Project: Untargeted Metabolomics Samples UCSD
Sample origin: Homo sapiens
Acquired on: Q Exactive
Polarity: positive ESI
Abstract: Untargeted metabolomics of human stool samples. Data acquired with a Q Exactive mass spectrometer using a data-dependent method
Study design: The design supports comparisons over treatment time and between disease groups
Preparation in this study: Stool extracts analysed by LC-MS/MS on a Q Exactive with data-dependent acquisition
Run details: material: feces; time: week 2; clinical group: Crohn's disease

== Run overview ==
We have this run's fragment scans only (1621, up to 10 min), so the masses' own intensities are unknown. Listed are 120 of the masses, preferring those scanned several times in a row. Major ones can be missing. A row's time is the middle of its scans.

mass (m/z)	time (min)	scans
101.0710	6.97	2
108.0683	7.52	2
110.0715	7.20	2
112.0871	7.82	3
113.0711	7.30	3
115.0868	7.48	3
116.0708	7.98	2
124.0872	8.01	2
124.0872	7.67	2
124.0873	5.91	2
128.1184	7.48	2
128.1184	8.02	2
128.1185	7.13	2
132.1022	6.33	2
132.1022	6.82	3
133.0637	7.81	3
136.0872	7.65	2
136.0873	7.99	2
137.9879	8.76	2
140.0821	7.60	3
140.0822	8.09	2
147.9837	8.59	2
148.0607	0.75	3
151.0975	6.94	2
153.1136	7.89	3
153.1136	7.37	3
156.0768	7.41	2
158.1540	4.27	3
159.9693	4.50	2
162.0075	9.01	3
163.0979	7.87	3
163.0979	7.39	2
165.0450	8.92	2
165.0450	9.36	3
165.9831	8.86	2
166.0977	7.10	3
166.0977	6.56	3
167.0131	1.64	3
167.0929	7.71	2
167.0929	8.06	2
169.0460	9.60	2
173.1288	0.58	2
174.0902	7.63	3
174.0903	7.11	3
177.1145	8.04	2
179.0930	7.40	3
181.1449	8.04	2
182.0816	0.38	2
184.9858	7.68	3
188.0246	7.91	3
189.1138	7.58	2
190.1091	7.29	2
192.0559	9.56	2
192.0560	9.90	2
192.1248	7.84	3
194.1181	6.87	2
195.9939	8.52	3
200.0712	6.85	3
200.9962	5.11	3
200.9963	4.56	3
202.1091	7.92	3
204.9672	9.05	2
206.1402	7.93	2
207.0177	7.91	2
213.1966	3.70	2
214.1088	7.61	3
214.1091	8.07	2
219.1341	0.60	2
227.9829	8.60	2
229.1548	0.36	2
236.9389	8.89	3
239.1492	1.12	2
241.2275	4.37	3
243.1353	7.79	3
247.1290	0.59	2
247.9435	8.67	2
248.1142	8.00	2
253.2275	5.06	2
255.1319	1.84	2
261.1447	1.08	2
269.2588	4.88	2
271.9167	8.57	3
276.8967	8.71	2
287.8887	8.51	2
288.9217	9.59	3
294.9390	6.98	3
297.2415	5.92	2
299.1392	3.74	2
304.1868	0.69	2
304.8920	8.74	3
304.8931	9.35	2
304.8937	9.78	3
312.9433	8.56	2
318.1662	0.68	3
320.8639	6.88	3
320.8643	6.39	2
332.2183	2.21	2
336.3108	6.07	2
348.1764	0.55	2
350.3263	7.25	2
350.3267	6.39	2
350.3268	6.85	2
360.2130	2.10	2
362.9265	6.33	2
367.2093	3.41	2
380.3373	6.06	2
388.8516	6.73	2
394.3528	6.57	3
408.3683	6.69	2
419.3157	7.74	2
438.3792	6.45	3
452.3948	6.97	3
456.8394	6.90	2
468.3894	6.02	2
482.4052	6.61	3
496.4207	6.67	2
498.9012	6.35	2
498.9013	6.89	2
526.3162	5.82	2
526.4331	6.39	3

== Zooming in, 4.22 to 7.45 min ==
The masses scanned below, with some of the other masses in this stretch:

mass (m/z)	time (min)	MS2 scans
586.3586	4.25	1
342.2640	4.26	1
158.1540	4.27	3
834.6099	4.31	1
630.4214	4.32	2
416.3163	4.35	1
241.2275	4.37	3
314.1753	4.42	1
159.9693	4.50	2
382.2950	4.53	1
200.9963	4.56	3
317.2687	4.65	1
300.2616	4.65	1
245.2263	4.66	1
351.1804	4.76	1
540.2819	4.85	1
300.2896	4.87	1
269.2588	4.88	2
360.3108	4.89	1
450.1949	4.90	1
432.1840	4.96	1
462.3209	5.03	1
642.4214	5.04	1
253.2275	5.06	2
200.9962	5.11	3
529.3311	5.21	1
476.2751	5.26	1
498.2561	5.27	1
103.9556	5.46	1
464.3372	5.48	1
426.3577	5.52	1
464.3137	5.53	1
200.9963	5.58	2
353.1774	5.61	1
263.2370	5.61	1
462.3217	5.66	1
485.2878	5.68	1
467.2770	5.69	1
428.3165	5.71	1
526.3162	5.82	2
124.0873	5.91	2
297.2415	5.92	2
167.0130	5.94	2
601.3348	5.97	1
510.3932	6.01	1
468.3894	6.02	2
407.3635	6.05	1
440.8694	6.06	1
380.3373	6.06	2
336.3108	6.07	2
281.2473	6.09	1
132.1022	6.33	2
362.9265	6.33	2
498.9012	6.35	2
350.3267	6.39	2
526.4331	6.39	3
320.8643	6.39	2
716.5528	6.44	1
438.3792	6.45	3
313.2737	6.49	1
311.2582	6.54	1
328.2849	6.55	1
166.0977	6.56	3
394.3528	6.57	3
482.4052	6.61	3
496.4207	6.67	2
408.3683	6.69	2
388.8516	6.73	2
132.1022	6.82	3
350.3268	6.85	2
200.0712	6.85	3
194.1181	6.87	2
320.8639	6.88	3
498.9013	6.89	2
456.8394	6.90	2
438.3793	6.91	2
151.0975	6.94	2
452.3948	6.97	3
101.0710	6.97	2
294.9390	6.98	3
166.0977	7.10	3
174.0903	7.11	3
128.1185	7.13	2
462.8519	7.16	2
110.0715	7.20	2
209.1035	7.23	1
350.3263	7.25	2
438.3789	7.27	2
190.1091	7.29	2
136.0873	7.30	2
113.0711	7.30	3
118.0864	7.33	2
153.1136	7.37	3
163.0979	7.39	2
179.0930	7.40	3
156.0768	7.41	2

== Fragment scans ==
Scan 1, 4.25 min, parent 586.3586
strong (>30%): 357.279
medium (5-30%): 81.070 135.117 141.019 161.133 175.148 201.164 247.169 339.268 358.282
Ion C30H52NO10+, likely [M+NH4]+ of C30H48O10; structure open.
Possible structures for C30H48O10 [M+NH4]+ (probability): 0.14 CC(CCC(=O)O)C1CCC2C3C(O)CC4CC(OC5OC(C(=O)O)C(O)C(O)C5O)CCC4(C)C3CCC12C; 0.11 chenodeoxycholoyl-24-O-(beta-glucuronate), CC(CCC(=O)OC1OC(C(=O)O)C(O)C(O)C1O)C1CCC2C3C(O)CC4CC(O)CCC4(C)C3CCC12C; 0.06 hyodeoxycholate 6-O-(beta-glucuronate), CC(CCC(=O)O)C1CCC2C3CC(OC4OC(C(=O)O)C(O)C(O)C4O)C4CC(O)CCC4(C)C3CCC12C; 0.05 deoxycholic acid 3-glucuronide, CC(CCC(=O)O)C1CCC2C3CCC4CC(OC5OC(C(=O)O)C(O)C(O)C5O)CCC4(C)C3CC(O)C12C; 0.64 none of these
Fragment ions: 357.279 C24H37O2+; 247.169 C16H23O2+; 201.164 C15H21+; 175.148 C13H19+; 161.133 C12H17+; 141.019 C6H5O4+; 135.117 C10H15+; 81.070 C6H9+

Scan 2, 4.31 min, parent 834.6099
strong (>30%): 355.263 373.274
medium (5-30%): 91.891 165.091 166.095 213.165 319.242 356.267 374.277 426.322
Composition C48H84NO10+; not identified further.
Fragment ions: 426.322 C24H44NO5+; 373.274 C24H37O3+; 355.263 C24H35O2+; 319.242 C24H31+; 213.165 C16H21+; 165.091 C10H13O2+

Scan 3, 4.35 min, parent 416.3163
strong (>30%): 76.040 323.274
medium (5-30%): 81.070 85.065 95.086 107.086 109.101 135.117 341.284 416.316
Composition C26H42NO3+; not identified further.
Fragment ions: 416.316 C26H42NO3+ precursor; 341.284 C24H37O+ (loss of C2H5NO2); 323.274 C24H35+ (loss of C2H7NO3); 135.117 C10H15+; 109.101 C8H13+; 107.086 C8H11+; 95.086 C7H11+; 85.065 C5H9O+; 81.070 C6H9+; 76.040 C2H6NO2+

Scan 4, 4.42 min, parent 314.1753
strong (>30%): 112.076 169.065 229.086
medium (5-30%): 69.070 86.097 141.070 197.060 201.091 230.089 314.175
Composition C19H24NO3+; not identified further.
Fragment ions: 314.175 C19H24NO3+ precursor; 229.086 C14H13O3+ (loss of C5H11N); 201.091 C13H13O2+ (loss of C6H11NO); 197.060 C13H9O2+ (loss of C6H15NO); 169.065 C12H9O+ (loss of C7H15NO2); 141.070 C11H9+ (loss of C8H15NO3); 112.076 C6H10NO+; 86.097 C5H12N+; 69.070 C5H9+

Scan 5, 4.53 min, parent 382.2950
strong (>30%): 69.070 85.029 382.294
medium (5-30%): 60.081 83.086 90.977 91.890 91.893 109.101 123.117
Composition C22H40NO4+; not identified further.
Fragment ions: 382.294 C22H40NO4+ precursor; 123.117 C9H15+; 109.101 C8H13+; 85.029 C4H5O2+; 83.086 C6H11+; 69.070 C5H9+; 60.081 C3H10N+

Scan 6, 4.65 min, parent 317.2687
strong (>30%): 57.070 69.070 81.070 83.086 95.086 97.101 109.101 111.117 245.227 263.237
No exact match. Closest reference: FA 18:1;O2 ([M+H]+ 315.2530), shifted by +2.0157 (+H2). Formula C18H36O4, [M+H]+. The link is tentative.
Fragment ions: 263.237 C18H31O+ (loss of 3 H2O); 111.117 C8H15+; 109.101 C8H13+; 97.101 C7H13+; 95.086 C7H11+; 83.086 C6H11+; 81.070 C6H9+; 69.070 C5H9+; 57.070 C4H9+

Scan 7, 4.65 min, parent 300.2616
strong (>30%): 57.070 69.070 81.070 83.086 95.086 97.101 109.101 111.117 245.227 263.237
Small ions: 97.101 C7H13+, 95.086 C7H11+, 83.086 C6H11+, 81.070 C6H9+, 69.070 C5H9+, 57.070 C4H9+.

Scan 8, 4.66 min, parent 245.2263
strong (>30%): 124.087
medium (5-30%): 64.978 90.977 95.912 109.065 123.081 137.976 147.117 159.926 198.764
Tentative composition C18H29+. This ion alone may not settle the call. Much of the strong signal is not assigned to this ion.

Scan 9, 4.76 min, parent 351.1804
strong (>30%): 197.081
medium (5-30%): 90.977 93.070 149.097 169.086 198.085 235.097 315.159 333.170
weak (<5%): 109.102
Ion C19H27O6+, likely [M+H]+ of C19H26O6; structure open.
Fragment ions: 333.170 C19H25O5+ (loss of H2O); 315.159 C19H23O4+ (loss of 2 H2O); 235.097 C13H15O4+ (loss of C6H12O2); 197.081 C10H13O4+ (loss of C9H14O2); 169.086 C9H13O3+ (loss of C10H14O3); 149.097 C10H13O+; 109.102 C8H13+; 93.070 C7H9+

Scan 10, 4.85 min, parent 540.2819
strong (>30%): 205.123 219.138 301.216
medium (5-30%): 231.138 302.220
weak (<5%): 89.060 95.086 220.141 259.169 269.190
Ion C27H42NO10+, likely [M+NH4]+ of C27H38O10; structure open.
Fragment ions: 301.216 C20H29O2+; 269.190 C19H25O+; 259.169 C17H23O2+; 231.138 C15H19O2+; 219.138 C14H19O2+; 205.123 C13H17O2+

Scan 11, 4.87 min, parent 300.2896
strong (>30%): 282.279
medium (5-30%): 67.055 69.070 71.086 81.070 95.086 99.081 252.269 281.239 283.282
Composition C18H38NO2+; not identified further.
Fragment ions: 282.279 C18H36NO+ (loss of H2O); 252.269 C17H34N+ (loss of CH4O2); 99.081 C6H11O+; 95.086 C7H11+; 81.070 C6H9+; 71.086 C5H11+; 69.070 C5H9+; 67.055 C5H7+

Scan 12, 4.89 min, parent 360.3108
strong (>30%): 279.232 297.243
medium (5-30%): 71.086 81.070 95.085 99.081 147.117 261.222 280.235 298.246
Ion C20H42NO4+, likely [M+NH4]+ of C20H38O4; structure open. Class: Fatty Acyls.
Fragment ions: 297.243 C18H33O3+; 279.232 C18H31O2+; 261.222 C18H29O+; 147.117 C11H15+; 99.081 C6H11O+; 95.085 C7H11+; 81.070 C6H9+; 71.086 C5H11+

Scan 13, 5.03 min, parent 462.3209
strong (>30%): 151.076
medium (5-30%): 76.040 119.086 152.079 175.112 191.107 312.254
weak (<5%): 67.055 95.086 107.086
Ion C27H44NO5+, likely [M+H]+ of C27H43NO5; structure open.
Possible structures for C27H43NO5 [M+H]+ (probability): 0.20 Cc1c(O)cc2c(c1C)OC(C)(CCCC(C)CCCC(C)CCC(=O)NCC(=O)O)CC2 (in silico); 0.80 none of these
Fragment ions: 312.254 C18H34NO3+ (loss of C9H10O2); 191.107 C12H15O2+; 175.112 C12H15O+; 151.076 C9H11O2+; 119.086 C9H11+; 107.086 C8H11+; 95.086 C7H11+; 76.040 C2H6NO2+; 67.055 C5H7+

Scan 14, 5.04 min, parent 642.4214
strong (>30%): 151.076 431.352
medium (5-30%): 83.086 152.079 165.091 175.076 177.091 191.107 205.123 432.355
Ion C34H60NO10+, likely [M+NH4]+ of C34H56O10; structure open.
Fragment ions: 431.352 C28H47O3+; 205.123 C13H17O2+; 191.107 C12H15O2+; 177.091 C11H13O2+; 175.076 C11H11O2+; 165.091 C10H13O2+; 151.076 C9H11O2+; 83.086 C6H11+

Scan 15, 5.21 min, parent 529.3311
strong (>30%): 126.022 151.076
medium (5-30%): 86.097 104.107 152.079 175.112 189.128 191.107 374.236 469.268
Tentative composition C27H49N2O6S+. This ion alone may not settle the call.
Fragment ions: 374.236 C19H36NO4S+ (loss of C8H13NO2); 191.107 C12H15O2+; 189.128 C13H17O+; 175.112 C12H15O+; 151.076 C9H11O2+; 126.022 C2H8NO3S+; 104.107 C5H14NO+; 86.097 C5H12N+

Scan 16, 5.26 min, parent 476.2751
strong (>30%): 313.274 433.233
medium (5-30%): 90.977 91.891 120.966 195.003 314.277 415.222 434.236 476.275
Tentative: LPE 16:0 (C21H44NO7P, [M+Na]+). The spectrum gives chain length, not branching or attachment site.
Fragment ions: 476.275 C21H44NNaO7P+ precursor; 433.233 C19H39NaO7P+ (loss of C2H5N); 415.222 C19H37NaO6P+ (loss of C2H7NO); 313.274 C19H37O3+ (loss of C2H7NNaO4P); 195.003 C3H9NaO6P+

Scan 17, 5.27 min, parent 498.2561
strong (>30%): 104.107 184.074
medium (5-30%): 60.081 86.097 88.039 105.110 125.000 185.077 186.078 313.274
Elutes with scan 16, and together they fit one molecule, C21H44NO7P, as [M+Na]+ there and [M+2Na-H]+ here. Going by this scan only: Small ions: 104.107 C5H14NO+, 88.039 C3H6NO2+, 86.097 C5H12N+, 60.081 C3H10N+. Commonly read as 104.107 (choline), though other structures fit.

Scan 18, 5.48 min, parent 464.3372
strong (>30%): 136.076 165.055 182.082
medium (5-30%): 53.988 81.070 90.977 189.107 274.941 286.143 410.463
Ion C27H46NO5+, likely [M+H]+ of C27H45NO5; structure open. A better scan would help confirm this.
Fragment ions: 182.082 C9H12NO3+; 165.055 C9H9O3+; 136.076 C8H10NO+; 81.070 C6H9+

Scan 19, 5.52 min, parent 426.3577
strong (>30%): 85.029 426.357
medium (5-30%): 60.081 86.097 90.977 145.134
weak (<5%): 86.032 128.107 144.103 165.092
Fragments are those of a acylcarnitine. Mass fits CAR 18:1, C25H47NO4, as [M+H]+.
Fragment ions: 426.357 C25H48NO4+ precursor; 165.092 C10H13O2+; 144.103 C7H14NO2+; 86.097 C5H12N+; 85.029 C4H5O2+; 60.081 C3H10N+

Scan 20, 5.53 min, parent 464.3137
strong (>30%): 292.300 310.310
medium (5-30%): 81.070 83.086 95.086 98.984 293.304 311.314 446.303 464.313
Comes out with scan 19, and together they fit one molecule, C25H47NO4, as [M+H]+ there and [M+K]+ here. From this scan alone: Tentative: LPE O-18:2 (C23H46NO6P, [M+H]+). Double-bond position and branching are not determined.
Fragment ions: 464.313 C23H47NO6P+ precursor; 310.310 C20H40NO+ (loss of C3H7O5P); 292.300 C20H38N+ (loss of C3H9O6P); 98.984 H4O4P+; 95.086 C7H11+; 83.086 C6H11+; 81.070 C6H9+

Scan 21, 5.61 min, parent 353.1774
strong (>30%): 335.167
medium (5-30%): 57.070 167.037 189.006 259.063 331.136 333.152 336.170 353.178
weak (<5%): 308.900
Tentative formulas, best first: C20H22FN4O+, score 0.70. Top candidate: [M+H]+ of C20H21FN4O. Assuming C20H22FN4O+: assigned ions: 335.167 C20H20FN4+, 167.037 C6H4FN4O+, 57.070 C4H9+. Mass differences fit H2O to 335.167.

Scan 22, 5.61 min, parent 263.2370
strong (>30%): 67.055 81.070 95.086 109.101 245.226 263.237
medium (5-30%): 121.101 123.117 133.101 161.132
Composition C18H31O+; not identified further.
Fragment ions: 263.237 C18H31O+ precursor; 245.226 C18H29+ (loss of H2O); 161.132 C12H17+ (loss of C6H14O); 133.101 C10H13+ (loss of C8H18O); 123.117 C9H15+ (loss of C9H16O); 121.101 C9H13+ (loss of C9H18O); 109.101 C8H13+ (loss of C10H18O); 95.086 C7H11+ (loss of C11H20O); 81.070 C6H9+ (loss of C12H22O); 67.055 C5H7+ (loss of C13H24O)

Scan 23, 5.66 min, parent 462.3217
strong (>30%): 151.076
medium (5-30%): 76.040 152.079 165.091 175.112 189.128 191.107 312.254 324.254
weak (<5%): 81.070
Composition C27H44NO5+; not identified further.
Fragment ions: 324.254 C19H34NO3+ (loss of C8H10O2); 312.254 C18H34NO3+ (loss of C9H10O2); 191.107 C12H15O2+; 189.128 C13H17O+; 175.112 C12H15O+; 165.091 C10H13O2+; 151.076 C9H11O2+; 81.070 C6H9+; 76.040 C2H6NO2+

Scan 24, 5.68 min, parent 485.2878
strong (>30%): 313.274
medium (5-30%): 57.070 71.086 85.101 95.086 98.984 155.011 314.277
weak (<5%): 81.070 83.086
C22H45O9P, [M+H]+: LPG 16:0 or an isomer (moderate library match).
Fragment ions: 313.274 C19H37O3+ (loss of C3H9O6P); 155.011 C3H8O5P+

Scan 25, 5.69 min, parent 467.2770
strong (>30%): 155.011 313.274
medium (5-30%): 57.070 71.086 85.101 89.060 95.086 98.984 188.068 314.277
Comes out with scan 24, and together they fit one molecule, C22H45O9P, as [M+H]+ there and [M+H-H2O]+ here. Without that clue: Composition C27H40NaO5+; not identified further. This ion alone may not settle the call.
Fragment ions: 313.274 C19H37O3+ (loss of C8H3NaO2); 95.086 C7H11+; 85.101 C6H13+; 71.086 C5H11+; 57.070 C4H9+

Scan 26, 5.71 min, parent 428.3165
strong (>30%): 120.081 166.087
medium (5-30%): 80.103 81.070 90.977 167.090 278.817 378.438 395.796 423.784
Tentative composition C27H42NO3+. This ion alone may not settle the call.
Fragment ions: 166.087 C9H12NO2+; 120.081 C8H10N+; 81.070 C6H9+

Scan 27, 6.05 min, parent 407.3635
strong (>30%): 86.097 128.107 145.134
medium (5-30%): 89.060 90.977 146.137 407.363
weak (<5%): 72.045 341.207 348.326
Ion C25H47N2O2+, likely [M+H]+ of C25H46N2O2; structure open.
Fragment ions: 407.363 C25H47N2O2+ precursor; 348.326 C23H42NO+ (loss of C2H5NO); 145.134 C7H17N2O+; 128.107 C7H14NO+; 86.097 C5H12N+; 72.045 C3H6NO+

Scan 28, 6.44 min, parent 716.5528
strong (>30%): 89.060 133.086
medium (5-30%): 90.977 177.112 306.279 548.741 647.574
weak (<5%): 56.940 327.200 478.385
Composition C36H78NO12+; not identified further.
Fragment ions: 306.279 C20H36NO+; 177.112 C8H17O4+; 133.086 C6H13O3+; 89.060 C4H9O2+

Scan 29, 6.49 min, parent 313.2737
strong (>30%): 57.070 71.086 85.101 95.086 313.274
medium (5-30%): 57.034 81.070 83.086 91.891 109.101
Composition C19H37O3+; not identified further. Class: Glycerolipids.
Fragment ions: 313.274 C19H37O3+ precursor; 109.101 C8H13+; 95.086 C7H11+; 85.101 C6H13+; 83.086 C6H11+; 81.070 C6H9+; 71.086 C5H11+; 57.070 C4H9+; 57.034 C3H5O+

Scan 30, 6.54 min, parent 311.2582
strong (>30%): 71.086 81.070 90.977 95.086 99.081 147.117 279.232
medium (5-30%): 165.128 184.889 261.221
Composition C19H35O3+; not identified further.
Fragment ions: 279.232 C18H31O2+ (loss of CH4O); 261.221 C18H29O+; 165.128 C11H17O+ (loss of C8H18O2); 147.117 C11H15+; 99.081 C6H11O+; 95.086 C7H11+; 81.070 C6H9+; 71.086 C5H11+

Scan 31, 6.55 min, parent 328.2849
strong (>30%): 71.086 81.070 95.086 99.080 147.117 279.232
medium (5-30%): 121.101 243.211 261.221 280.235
A weak lead: FA 18:2;O methyl ester, C19H34O3, [M+NH4]+.
Fragment ions: 279.232 C18H31O2+; 261.221 C18H29O+; 243.211 C18H27+; 147.117 C11H15+; 121.101 C9H13+; 99.080 C6H11O+; 95.086 C7H11+; 81.070 C6H9+; 71.086 C5H11+

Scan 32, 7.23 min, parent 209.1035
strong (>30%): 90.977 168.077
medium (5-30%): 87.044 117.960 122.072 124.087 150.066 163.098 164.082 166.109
Composition C9H13N4O2+; not identified further.
Fragment ions: 168.077 C7H10N3O2+ (loss of C2H3N); 164.082 C8H10N3O+ (loss of CH3NO); 163.098 C8H11N4+ (loss of CH2O2); 150.066 C7H8N3O+ (loss of C2H5NO); 124.087 C6H10N3+ (loss of C3H3NO2); 122.072 C6H8N3+ (loss of C3H5NO2); 87.044 C4H7O2+ (loss of C5H6N4)

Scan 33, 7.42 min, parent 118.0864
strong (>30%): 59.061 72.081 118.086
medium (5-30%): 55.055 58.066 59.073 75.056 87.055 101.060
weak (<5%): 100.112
Composition C5H12NO2+; not identified further.
Fragment ions: 118.086 C5H12NO2+ precursor; 101.060 C5H9O2+ (loss of NH3); 72.081 C4H10N+ (loss of CH2O2); 58.066 C3H8N+ (loss of C2H4O2); 55.055 C4H7+ (loss of CH5NO2)

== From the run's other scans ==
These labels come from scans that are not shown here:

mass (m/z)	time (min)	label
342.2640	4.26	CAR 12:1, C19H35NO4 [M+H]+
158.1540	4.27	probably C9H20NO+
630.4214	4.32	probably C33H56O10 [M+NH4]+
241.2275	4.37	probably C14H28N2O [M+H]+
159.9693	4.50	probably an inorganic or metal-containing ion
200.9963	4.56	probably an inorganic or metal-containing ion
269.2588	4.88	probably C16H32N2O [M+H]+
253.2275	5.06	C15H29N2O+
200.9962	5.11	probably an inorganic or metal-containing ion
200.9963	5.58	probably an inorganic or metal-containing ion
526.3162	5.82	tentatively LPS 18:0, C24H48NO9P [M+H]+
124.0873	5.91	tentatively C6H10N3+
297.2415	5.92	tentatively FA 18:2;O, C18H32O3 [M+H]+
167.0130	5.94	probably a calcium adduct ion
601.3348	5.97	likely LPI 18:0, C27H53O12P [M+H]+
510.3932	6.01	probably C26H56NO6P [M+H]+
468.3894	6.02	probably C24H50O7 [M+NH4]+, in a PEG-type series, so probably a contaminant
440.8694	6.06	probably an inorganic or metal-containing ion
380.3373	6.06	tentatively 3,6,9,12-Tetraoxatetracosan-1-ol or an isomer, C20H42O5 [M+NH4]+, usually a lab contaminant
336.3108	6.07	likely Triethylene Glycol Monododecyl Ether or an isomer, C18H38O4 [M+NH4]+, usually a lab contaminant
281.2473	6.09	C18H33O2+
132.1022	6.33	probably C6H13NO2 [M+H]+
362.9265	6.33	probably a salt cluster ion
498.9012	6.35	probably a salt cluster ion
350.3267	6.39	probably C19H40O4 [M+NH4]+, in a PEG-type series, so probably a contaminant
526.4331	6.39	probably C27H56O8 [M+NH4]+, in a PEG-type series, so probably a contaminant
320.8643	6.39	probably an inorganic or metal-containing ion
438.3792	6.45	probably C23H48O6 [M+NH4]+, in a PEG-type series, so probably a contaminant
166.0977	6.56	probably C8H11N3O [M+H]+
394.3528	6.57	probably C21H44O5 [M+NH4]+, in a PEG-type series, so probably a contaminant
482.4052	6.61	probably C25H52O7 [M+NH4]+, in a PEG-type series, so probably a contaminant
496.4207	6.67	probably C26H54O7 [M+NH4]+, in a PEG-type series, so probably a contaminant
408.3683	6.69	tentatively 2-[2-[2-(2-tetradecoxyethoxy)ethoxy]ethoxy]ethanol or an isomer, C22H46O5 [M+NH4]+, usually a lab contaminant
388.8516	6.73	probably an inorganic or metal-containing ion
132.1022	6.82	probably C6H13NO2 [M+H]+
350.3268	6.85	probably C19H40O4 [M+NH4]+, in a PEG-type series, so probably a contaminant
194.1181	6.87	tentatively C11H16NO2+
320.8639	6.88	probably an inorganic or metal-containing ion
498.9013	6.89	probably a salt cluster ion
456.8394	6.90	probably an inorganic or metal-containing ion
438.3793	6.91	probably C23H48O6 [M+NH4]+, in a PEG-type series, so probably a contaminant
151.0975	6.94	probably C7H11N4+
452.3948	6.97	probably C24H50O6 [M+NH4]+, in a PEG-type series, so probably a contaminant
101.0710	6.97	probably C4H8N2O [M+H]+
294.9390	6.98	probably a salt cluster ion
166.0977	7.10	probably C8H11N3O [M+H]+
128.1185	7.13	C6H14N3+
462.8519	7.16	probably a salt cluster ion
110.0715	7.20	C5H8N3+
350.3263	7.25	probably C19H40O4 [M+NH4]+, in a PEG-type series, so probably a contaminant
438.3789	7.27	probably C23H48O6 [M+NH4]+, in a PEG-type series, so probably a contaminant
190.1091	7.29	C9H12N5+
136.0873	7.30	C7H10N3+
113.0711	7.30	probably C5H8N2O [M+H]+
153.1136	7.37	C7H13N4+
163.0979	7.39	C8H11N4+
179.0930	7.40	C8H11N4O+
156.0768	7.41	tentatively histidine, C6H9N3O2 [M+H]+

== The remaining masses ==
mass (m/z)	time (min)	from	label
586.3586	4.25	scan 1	probably C30H48O10 [M+NH4]+
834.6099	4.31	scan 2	C48H84NO10+
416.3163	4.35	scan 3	C26H42NO3+
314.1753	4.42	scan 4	C19H24NO3+
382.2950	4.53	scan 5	C22H40NO4+
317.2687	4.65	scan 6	probably C18H36O4 [M+H]+
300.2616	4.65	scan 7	no label
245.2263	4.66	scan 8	tentatively C18H29+ (the spectrum may be mixed)
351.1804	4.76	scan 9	probably C19H26O6 [M+H]+
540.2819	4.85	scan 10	probably C27H38O10 [M+NH4]+
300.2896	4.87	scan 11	C18H38NO2+
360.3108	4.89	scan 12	probably C20H38O4 [M+NH4]+
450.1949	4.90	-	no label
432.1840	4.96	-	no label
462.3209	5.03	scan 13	probably C27H43NO5 [M+H]+
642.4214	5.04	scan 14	probably C34H56O10 [M+NH4]+
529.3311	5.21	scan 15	tentatively C27H49N2O6S+
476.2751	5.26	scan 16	tentatively LPE 16:0 or an isomer, C21H44NO7P [M+Na]+
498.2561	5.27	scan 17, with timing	probably [M+2Na-H]+ of the molecule that gives 476.2751 (tentatively LPE 16:0 or an isomer)
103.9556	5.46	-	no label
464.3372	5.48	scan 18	probably C27H45NO5 [M+H]+
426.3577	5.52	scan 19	CAR 18:1, C25H47NO4 [M+H]+
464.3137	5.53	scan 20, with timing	tentatively LPE O-18:2 or an isomer, C23H46NO6P [M+H]+, though it may just be [M+K]+ of the molecule that gives 426.3577 (CAR 18:1)
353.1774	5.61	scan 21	no label
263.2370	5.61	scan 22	C18H31O+
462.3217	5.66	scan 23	C27H44NO5+
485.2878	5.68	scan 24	tentatively LPG 16:0 or an isomer, C22H45O9P [M+H]+
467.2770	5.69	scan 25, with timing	probably C27H40NaO5+, though it may just be [M+H-H2O]+ of the molecule that gives 485.2878 (tentatively LPG 16:0 or an isomer)
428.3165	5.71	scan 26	tentatively C27H42NO3+
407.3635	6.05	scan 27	probably C25H46N2O2 [M+H]+
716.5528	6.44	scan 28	C36H78NO12+, in a PEG-type series, so probably a contaminant
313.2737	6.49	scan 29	C19H37O3+
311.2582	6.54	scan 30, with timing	probably [M+H]+ of the molecule that gives 328.2849 (tentatively FA 18:2;O methyl ester)
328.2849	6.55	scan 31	tentatively FA 18:2;O methyl ester, C19H34O3 [M+NH4]+
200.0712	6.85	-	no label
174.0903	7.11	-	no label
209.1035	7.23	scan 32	C9H13N4O2+
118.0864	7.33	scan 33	C5H12NO2+

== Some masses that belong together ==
- At 5.26 min, 2 masses probably come from one molecule, tentatively LPE 16:0 or an isomer (C21H44NO7P): 476.2751 [M+Na]+ and 498.2561 [M+2Na-H]+.
- At 6.55 min, 2 masses probably come from one molecule, tentatively FA 18:2;O methyl ester (C19H34O3): 328.2849 [M+NH4]+ and 311.2582 [M+H]+.